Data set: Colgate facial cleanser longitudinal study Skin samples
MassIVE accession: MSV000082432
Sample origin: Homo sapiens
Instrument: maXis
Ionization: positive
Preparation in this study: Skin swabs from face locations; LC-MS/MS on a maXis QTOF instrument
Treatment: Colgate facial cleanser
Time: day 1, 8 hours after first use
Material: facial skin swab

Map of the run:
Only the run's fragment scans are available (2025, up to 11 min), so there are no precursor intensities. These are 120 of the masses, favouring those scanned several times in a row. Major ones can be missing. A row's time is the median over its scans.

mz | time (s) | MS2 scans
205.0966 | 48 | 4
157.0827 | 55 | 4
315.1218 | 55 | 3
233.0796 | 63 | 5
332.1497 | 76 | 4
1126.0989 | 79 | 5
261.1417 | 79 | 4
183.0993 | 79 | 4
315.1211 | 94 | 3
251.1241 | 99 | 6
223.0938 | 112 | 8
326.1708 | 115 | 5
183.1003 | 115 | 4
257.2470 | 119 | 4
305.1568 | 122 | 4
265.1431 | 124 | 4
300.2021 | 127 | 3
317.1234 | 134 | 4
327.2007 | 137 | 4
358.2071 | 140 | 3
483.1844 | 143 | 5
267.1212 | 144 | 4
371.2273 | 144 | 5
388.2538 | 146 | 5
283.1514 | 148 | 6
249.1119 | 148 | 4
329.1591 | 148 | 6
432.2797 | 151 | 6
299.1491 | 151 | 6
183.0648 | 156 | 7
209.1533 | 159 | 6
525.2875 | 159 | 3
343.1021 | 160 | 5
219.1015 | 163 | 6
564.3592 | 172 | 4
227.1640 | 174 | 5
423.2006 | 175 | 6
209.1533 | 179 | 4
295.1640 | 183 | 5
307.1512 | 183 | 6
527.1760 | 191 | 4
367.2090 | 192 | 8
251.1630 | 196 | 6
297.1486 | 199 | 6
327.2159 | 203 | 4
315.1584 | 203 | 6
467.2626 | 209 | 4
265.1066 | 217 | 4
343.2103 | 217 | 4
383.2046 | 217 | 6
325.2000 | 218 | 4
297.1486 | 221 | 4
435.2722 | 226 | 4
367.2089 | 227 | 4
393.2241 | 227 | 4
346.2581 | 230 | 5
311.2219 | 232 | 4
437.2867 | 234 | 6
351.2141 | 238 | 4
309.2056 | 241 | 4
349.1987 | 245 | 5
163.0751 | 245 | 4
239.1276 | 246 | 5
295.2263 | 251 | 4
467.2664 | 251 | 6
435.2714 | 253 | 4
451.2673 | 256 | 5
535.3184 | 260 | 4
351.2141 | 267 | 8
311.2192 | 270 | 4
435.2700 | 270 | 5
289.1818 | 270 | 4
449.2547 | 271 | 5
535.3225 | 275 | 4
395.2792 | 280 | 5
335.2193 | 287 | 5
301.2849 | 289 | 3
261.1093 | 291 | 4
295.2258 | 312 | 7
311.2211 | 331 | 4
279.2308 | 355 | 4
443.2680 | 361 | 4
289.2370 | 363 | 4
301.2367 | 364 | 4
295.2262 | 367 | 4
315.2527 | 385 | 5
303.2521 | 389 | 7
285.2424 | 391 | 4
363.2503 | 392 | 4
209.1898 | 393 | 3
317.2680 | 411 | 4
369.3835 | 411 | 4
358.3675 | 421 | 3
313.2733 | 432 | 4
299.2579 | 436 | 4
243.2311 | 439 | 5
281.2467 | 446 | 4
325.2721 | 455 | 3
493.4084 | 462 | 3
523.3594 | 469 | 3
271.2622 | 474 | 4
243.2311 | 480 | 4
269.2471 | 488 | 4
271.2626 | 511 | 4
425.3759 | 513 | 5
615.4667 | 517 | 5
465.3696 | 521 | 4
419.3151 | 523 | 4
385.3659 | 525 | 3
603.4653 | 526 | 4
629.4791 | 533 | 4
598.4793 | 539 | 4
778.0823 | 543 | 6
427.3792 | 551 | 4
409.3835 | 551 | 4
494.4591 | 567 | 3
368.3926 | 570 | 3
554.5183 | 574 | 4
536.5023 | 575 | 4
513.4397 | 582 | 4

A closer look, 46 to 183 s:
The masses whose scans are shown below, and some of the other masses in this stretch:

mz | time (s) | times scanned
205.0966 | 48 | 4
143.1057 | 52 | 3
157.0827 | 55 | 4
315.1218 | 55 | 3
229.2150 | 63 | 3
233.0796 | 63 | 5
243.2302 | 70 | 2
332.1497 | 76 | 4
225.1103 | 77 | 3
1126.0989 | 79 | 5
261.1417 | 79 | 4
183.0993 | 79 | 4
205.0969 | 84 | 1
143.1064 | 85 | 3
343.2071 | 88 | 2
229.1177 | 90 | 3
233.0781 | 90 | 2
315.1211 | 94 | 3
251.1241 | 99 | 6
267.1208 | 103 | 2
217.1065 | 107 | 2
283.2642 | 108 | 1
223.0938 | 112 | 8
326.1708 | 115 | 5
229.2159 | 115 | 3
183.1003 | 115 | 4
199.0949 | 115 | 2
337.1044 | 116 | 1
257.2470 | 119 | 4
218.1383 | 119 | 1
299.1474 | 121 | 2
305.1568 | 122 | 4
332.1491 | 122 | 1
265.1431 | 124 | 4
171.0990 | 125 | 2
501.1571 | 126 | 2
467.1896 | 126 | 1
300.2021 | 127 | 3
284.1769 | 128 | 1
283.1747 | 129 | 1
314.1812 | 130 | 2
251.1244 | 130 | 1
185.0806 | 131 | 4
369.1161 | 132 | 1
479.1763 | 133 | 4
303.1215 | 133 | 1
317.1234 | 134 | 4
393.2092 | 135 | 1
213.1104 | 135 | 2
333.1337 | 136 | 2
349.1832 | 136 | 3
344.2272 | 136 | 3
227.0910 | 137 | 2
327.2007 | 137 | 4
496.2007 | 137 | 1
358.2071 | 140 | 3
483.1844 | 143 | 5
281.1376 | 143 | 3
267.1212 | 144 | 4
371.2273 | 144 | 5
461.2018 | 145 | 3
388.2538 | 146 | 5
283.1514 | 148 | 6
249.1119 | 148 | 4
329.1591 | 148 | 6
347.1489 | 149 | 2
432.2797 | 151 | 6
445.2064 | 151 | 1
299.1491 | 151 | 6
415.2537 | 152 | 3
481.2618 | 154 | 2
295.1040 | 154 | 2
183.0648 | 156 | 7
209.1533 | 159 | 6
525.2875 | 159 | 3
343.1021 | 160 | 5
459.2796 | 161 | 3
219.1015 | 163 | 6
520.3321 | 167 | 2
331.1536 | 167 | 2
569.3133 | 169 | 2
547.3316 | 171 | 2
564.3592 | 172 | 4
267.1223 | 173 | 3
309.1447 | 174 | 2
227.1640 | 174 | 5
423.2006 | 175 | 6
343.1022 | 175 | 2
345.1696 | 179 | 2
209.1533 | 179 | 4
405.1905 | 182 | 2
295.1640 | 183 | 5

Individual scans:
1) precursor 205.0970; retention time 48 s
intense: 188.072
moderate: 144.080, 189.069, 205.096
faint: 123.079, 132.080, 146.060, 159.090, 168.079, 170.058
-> Tryptophan, NC(Cc1c[nH]c2ccccc12)C(=O)O; C11H12N2O2, [M+H]+. No standard was run. Likely class: Indoles and derivatives.
Candidates for C11H12N2O2 [M+H]+, with the chance of each:
Tryptophan, NC(Cc1c[nH]c2ccccc12)C(=O)O (91%)
none of these (9%)

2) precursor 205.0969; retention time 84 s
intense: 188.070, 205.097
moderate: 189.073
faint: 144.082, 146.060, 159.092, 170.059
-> Composition C11H13N2O2+; not identified further. Likely class: Indoles and derivatives.

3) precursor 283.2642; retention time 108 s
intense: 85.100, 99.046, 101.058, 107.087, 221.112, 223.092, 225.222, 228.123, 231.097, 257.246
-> Tentative composition C18H35O2+. A better scan would help confirm this.

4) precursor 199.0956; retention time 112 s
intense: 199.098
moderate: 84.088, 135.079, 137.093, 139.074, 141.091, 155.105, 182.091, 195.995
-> Precursor loses CO2 to 155.105, C2H4O2 to 139.074, CH2O2 + H2O to 135.079. Tentative composition C10H15O4+.
Candidates for C10H14O4 [M+H]+, with the chance of each:
CC1C(C)C2OC1C1OC(=O)OC21C (16%)
O=C1CCC(=O)C2CC(O)C(O)CC12 (5%)
none of these (79%)

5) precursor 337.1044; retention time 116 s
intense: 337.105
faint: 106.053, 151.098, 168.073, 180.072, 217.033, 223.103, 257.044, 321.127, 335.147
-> Tentative composition C15H22NaO5S+. This ion alone may not settle the call.

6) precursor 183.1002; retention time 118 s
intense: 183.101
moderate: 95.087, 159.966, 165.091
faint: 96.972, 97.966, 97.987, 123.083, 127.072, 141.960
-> Precursor loses H2O to 165.091. Composition C10H15O3+; not identified further. A better scan would help confirm this.

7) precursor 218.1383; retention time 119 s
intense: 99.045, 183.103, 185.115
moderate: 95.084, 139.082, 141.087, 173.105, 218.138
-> Precursor loses H2O + NH3 to 183.103. Tentative composition C10H20NO4+.

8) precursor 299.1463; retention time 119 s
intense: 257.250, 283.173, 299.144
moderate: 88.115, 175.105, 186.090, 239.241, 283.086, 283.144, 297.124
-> Not annotated.

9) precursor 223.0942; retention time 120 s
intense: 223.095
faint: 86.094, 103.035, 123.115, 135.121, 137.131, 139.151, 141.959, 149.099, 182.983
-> Tentative composition C12H15O4+. A better scan would help confirm this.

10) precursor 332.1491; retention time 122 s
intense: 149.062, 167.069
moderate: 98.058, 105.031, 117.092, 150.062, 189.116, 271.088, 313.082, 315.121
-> Precursor loses NH3 to 315.121. Composition C18H22NO5+; not identified further. Some main peaks are unassigned, so the spectrum may be mixed.

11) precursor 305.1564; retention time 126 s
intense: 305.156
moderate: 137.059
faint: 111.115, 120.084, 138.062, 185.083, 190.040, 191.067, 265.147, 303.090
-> Composition C12H26NaO7+; not identified further. This ion alone may not settle the call.

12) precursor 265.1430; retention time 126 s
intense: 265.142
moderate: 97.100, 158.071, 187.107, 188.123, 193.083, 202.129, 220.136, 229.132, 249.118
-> Likely formula C15H20O4 ([M+H]+, ion C15H21O4+).

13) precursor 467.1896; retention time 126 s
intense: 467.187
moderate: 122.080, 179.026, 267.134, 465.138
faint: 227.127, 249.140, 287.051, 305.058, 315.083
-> Tentative composition C21H32NaO10+. This ion alone may not settle the call.

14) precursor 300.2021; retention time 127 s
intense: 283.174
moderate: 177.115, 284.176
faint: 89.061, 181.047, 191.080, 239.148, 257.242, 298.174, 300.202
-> Small ions: 89.061 C4H9O2+.

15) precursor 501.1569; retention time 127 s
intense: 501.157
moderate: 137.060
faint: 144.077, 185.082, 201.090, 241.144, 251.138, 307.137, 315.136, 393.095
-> Tentative composition C20H30NaO13+. A better scan would help confirm this.

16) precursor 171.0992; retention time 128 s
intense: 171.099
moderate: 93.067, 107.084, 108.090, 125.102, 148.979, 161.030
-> Precursor loses CH2O2 + H2O to 107.084. Likely formula C7H16O3 ([M+Na]+, ion C7H16NaO3+). A better scan would help confirm this.
Candidates for C7H16O3 [M+Na]+, with the chance of each:
1-ethoxy-2-(2-methoxyethoxy)ethane, CCOCCOCCOC (30%)
2-(2-propoxyethoxy)ethanol, CCCOCCOCCO (4%)
none of these (66%)

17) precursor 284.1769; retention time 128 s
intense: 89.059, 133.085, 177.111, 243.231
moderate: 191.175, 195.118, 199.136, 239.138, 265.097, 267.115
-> Unknown.

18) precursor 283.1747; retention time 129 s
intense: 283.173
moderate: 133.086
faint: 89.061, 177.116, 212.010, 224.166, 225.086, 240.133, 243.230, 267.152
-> Composition C12H27O7+; not identified further. A better scan would help confirm this.

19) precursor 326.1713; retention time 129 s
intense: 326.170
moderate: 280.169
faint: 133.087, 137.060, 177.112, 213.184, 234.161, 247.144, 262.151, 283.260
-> Tentative composition C15H24N3O5+. A better scan would help confirm this.

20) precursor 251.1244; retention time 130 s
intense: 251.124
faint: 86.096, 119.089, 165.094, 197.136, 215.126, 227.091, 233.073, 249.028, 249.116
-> Small ions: 86.096 C5H12N+. Possible markers: 86.096 (leucine or isoleucine immonium).

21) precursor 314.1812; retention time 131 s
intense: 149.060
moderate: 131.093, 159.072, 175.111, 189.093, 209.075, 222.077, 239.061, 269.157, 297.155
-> Precursor loses NH3 to 297.155. Likely formula C12H24O8 ([M+NH4]+, ion C12H28NO8+). A better scan would help confirm this.

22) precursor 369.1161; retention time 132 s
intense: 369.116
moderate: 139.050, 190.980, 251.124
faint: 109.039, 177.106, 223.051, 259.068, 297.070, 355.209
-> Tentative composition C15H22NaO9+. This ion alone may not settle the call.

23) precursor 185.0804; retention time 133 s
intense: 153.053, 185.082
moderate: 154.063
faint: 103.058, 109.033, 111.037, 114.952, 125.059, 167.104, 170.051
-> Precursor loses C2H4O2 to 125.059. Composition C9H13O4+; not identified further. May be an in-source fragment.

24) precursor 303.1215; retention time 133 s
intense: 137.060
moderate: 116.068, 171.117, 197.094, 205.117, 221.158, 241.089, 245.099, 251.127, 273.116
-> Tentative composition C17H19O5+.

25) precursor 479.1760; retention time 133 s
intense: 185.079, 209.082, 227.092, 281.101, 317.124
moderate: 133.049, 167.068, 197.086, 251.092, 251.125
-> Precursor loses C6H10O5 to 317.124. [M+H]+ of C20H30O13; probably Kelampayoside A, COc1cc(OC2OC(COC3OCC(O)(CO)C3O)C(O)C(O)C2O)cc(OC)c1OC or a near isomer. Likely class: Organooxygen compounds.
Candidates for C20H30O13 [M+H]+, with the chance of each:
Kelampayoside A, COc1cc(OC2OC(COC3OCC(O)(CO)C3O)C(O)C(O)C2O)cc(OC)c1OC (23%)
COc1cc(OC2OC(COC3OCC(O)C(O)C3O)C(O)C(O)C2O)cc(OC)c1OC (3%)
none of these (74%)

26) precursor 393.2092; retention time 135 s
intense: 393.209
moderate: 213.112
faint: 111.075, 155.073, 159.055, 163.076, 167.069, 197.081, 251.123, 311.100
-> Composition C16H34NaO9+; not identified further. This ion alone may not settle the call.

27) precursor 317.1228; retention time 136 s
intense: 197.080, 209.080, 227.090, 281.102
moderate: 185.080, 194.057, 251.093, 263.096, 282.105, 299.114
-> Composition C14H21O8+; not identified further. May be an in-source fragment.

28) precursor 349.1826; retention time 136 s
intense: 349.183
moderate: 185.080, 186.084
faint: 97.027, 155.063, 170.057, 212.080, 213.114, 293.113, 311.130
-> Tentatively heptaethylene glycol, OCCOCCOCCOCCOCCOCCOCCO (C14H30O8, [M+Na]+). This ion alone may not settle the call.

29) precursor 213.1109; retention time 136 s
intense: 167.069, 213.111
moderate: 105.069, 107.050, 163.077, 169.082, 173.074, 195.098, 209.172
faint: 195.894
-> Precursor loses C2H6O to 167.069. Tentatively 4-(3-hydroxypropyl)-2,6-dimethoxyphenol, COc1cc(CCCO)cc(OC)c1O (C11H16O4, [M+H]+). Likely class: Phenols.
Candidates for C11H16O4 [M+H]+, with the chance of each:
4-(3-hydroxypropyl)-2,6-dimethoxyphenol, COc1cc(CCCO)cc(OC)c1O (55%)
none of these (45%)

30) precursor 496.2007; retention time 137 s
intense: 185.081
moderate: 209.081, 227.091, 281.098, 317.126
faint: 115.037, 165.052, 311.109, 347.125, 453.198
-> Elutes with scan 25, and the two masses fit one molecule, C20H30O13, as [M+H]+ there and [M+NH4]+ here. So this ion is probably C20H34NO13+.
Candidates for C20H30O13 [M+NH4]+, with the chance of each:
Kelampayoside A, COc1cc(OC2OC(COC3OCC(O)(CO)C3O)C(O)C(O)C2O)cc(OC)c1OC (14%)
COc1cc(OC2OC(COC3OCC(O)C(O)C3O)C(O)C(O)C2O)cc(OC)c1OC (4%)
none of these (82%)

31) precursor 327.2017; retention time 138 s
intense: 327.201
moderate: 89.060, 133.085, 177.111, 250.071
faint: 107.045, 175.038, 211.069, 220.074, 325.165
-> Appears at about the same time as scan 28, and the two masses fit one molecule, C14H30O8, as [M+Na]+ there and [M+H]+ here. Tentatively heptaethylene glycol, OCCOCCOCCOCCOCCOCCOCCO (C14H30O8, [M+H]+).

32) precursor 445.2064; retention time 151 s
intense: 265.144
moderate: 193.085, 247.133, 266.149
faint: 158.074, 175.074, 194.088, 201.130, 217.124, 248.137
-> C21H32O10, [M+H]+: CC(C=CC1(O)C2(C)COC1(C)CC(OC1OC(CO)C(O)C(O)C1O)C2)=CC(=O)O or an isomer (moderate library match). (Lipids and lipid-like molecules > Prenol lipids)

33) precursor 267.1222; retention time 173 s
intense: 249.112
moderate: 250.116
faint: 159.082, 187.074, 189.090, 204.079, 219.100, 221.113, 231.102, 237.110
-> Level 3: related to the [M+H]+ ion of Citrinin, CC1=c2c(C)c(O)c(C(=O)O)c(O)c2=COC1C, with +CH4 (+16.0313 Da). Ion C14H19O5+, neutral C14H18O5. The link is tentative.

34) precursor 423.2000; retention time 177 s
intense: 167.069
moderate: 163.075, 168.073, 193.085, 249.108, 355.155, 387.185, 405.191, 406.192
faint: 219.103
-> Precursor loses H2O to 405.191. Likely formula C22H30O8 ([M+H]+, ion C22H31O8+). A better scan would help confirm this.
Candidates for C22H30O8 [M+H]+, with the chance of each:
5,5'-Dimethoxysecoisolariciresinol, COc1cc(CC(CO)C(CO)Cc2cc(OC)c(O)c(OC)c2)cc(OC)c1O (21%)
none of these (79%)

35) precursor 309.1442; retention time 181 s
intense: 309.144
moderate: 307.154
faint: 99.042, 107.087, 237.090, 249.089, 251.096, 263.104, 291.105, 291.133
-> Precursor loses H2O to 291.133, C2H6O to 263.104. Tentative composition C15H21N2O5+. A better scan would help confirm this.

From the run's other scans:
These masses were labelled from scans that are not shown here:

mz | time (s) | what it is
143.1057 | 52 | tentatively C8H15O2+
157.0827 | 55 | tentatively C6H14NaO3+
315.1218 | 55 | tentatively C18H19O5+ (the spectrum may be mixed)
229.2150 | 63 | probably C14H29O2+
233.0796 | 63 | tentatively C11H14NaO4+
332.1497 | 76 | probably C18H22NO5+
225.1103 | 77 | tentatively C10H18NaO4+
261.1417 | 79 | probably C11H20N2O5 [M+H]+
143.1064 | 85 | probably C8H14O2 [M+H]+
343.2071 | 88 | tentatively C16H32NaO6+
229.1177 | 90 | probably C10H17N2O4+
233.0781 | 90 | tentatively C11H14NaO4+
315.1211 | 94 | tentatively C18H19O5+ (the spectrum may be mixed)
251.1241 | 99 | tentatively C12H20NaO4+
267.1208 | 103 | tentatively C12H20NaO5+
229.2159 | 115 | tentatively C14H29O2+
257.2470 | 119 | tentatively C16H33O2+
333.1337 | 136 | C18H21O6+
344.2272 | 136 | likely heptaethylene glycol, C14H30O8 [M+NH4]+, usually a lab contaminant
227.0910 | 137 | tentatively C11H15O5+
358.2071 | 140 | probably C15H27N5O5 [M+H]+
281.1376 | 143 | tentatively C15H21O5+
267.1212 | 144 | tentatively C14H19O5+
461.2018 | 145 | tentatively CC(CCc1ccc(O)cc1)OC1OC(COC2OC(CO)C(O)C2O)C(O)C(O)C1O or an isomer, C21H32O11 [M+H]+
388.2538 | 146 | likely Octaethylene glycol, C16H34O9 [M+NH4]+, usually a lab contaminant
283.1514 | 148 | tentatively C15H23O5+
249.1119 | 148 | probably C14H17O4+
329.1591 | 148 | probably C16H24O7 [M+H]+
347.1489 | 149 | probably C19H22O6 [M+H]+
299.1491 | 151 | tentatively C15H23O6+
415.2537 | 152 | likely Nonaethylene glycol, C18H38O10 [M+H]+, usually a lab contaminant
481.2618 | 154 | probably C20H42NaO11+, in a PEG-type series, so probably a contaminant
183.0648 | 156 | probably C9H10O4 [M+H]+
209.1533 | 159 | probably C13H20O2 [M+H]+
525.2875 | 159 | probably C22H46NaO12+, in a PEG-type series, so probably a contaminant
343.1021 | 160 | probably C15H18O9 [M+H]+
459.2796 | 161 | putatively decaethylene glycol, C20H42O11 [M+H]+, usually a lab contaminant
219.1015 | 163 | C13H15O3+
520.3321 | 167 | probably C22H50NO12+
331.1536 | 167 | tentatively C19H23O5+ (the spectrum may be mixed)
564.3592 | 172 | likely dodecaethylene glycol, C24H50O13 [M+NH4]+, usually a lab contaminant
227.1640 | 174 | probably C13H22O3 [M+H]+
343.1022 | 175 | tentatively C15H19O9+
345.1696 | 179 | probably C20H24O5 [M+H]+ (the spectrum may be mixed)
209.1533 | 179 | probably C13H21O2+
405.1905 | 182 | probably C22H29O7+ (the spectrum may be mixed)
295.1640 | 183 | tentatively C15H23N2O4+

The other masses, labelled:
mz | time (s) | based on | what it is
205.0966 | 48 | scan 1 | Tryptophan, C11H12N2O2 [M+H]+
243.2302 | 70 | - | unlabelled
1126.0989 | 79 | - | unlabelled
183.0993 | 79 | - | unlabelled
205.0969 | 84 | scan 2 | C11H13N2O2+
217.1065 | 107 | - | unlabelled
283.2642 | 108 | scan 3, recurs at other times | tentatively C18H35O2+ (perhaps background, or a peak's tail)
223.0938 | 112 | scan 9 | tentatively C12H15O4+
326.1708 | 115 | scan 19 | tentatively C15H24N3O5+
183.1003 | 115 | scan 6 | probably C10H15O3+
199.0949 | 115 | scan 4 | tentatively C10H15O4+
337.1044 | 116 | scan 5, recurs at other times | tentatively C15H22NaO5S+ (perhaps background, or a peak's tail)
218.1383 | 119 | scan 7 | tentatively C10H20NO4+
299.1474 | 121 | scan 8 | unlabelled
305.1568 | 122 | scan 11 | probably C12H26NaO7+
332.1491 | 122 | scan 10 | probably C18H22NO5+ (the spectrum may be mixed)
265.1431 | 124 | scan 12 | probably C15H20O4 [M+H]+
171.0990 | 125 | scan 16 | probably C7H16O3 [M+Na]+
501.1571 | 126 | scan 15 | tentatively C20H30NaO13+
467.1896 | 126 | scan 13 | tentatively C21H32NaO10+
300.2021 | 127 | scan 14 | unlabelled
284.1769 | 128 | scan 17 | unlabelled
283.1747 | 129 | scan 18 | probably C12H27O7+, in a PEG-type series, so probably a contaminant
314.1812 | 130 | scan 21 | probably C12H24O8 [M+NH4]+
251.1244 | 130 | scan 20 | unlabelled
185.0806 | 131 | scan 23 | probably C9H13O4+
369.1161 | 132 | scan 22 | tentatively C15H22NaO9+
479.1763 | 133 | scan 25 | likely Kelampayoside A or an isomer, C20H30O13 [M+H]+
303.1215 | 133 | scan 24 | tentatively C17H19O5+
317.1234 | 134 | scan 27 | C14H21O8+
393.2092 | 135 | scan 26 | probably C16H34NaO9+, in a PEG-type series, so probably a contaminant
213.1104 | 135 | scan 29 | tentatively 4-(3-hydroxypropyl)-2,6-dimethoxyphenol, C11H16O4 [M+H]+
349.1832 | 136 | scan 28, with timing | probably [M+Na]+ of the molecule that gives 344.2272 (likely heptaethylene glycol), usually a lab contaminant
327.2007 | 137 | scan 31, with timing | probably [M+H]+ of the molecule that gives 344.2272 (likely heptaethylene glycol), usually a lab contaminant
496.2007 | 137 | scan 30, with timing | probably [M+NH4]+ of the molecule that gives 479.1763 (likely Kelampayoside A or an isomer)
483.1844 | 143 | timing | probably [M+Na]+ of the molecule that gives 461.2018 (C21H32O11)
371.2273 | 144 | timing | probably [M+H]+ of the molecule that gives 388.2538 (likely Octaethylene glycol), usually a lab contaminant
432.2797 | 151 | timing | probably [M+NH4]+ of the molecule that gives 415.2537 (likely Nonaethylene glycol), usually a lab contaminant
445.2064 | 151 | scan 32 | tentatively CC(C=CC1(O)C2(C)COC1(C)CC(OC1OC(CO)C(O)C(O)C1O)C2)=CC(=O)O or an isomer, C21H32O10 [M+H]+
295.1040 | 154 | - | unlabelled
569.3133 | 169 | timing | probably [M+Na]+ of the molecule that gives 564.3592 (likely dodecaethylene glycol), usually a lab contaminant
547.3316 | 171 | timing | probably [M+H]+ of the molecule that gives 564.3592 (likely dodecaethylene glycol), usually a lab contaminant
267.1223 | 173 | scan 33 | probably C14H18O5 [M+H]+
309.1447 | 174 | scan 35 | tentatively C15H21N2O5+
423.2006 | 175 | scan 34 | probably C22H30O8 [M+H]+

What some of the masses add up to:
- At 133 s, 2 masses probably come from one molecule, likely Kelampayoside A or an isomer (C20H30O13): 479.1763 [M+H]+ and 496.2007 [M+NH4]+.
- At 136 s, 3 masses probably come from one molecule, likely heptaethylene glycol (C14H30O8), usually a lab contaminant: 344.2272 [M+NH4]+, 327.2007 [M+H]+ and 349.1832 [M+Na]+.
- At 145 s, 2 masses probably come from one molecule, tentatively CC(CCc1ccc(O)cc1)OC1OC(COC2OC(CO)C(O)C2O)C(O)C(O)C1O or an isomer (C21H32O11): 461.2018 [M+H]+ and 483.1844 [M+Na]+.
- At 146 s, 2 masses probably come from one molecule, likely Octaethylene glycol (C16H34O9), usually a lab contaminant: 388.2538 [M+NH4]+ and 371.2273 [M+H]+.
- At 152 s, 2 masses probably come from one molecule, likely Nonaethylene glycol (C18H38O10), usually a lab contaminant: 415.2537 [M+H]+ and 432.2797 [M+NH4]+.
- At 172 s, 3 masses probably come from one molecule, likely dodecaethylene glycol (C24H50O13), usually a lab contaminant: 564.3592 [M+NH4]+, 547.3316 [M+H]+ and 569.3133 [M+Na]+.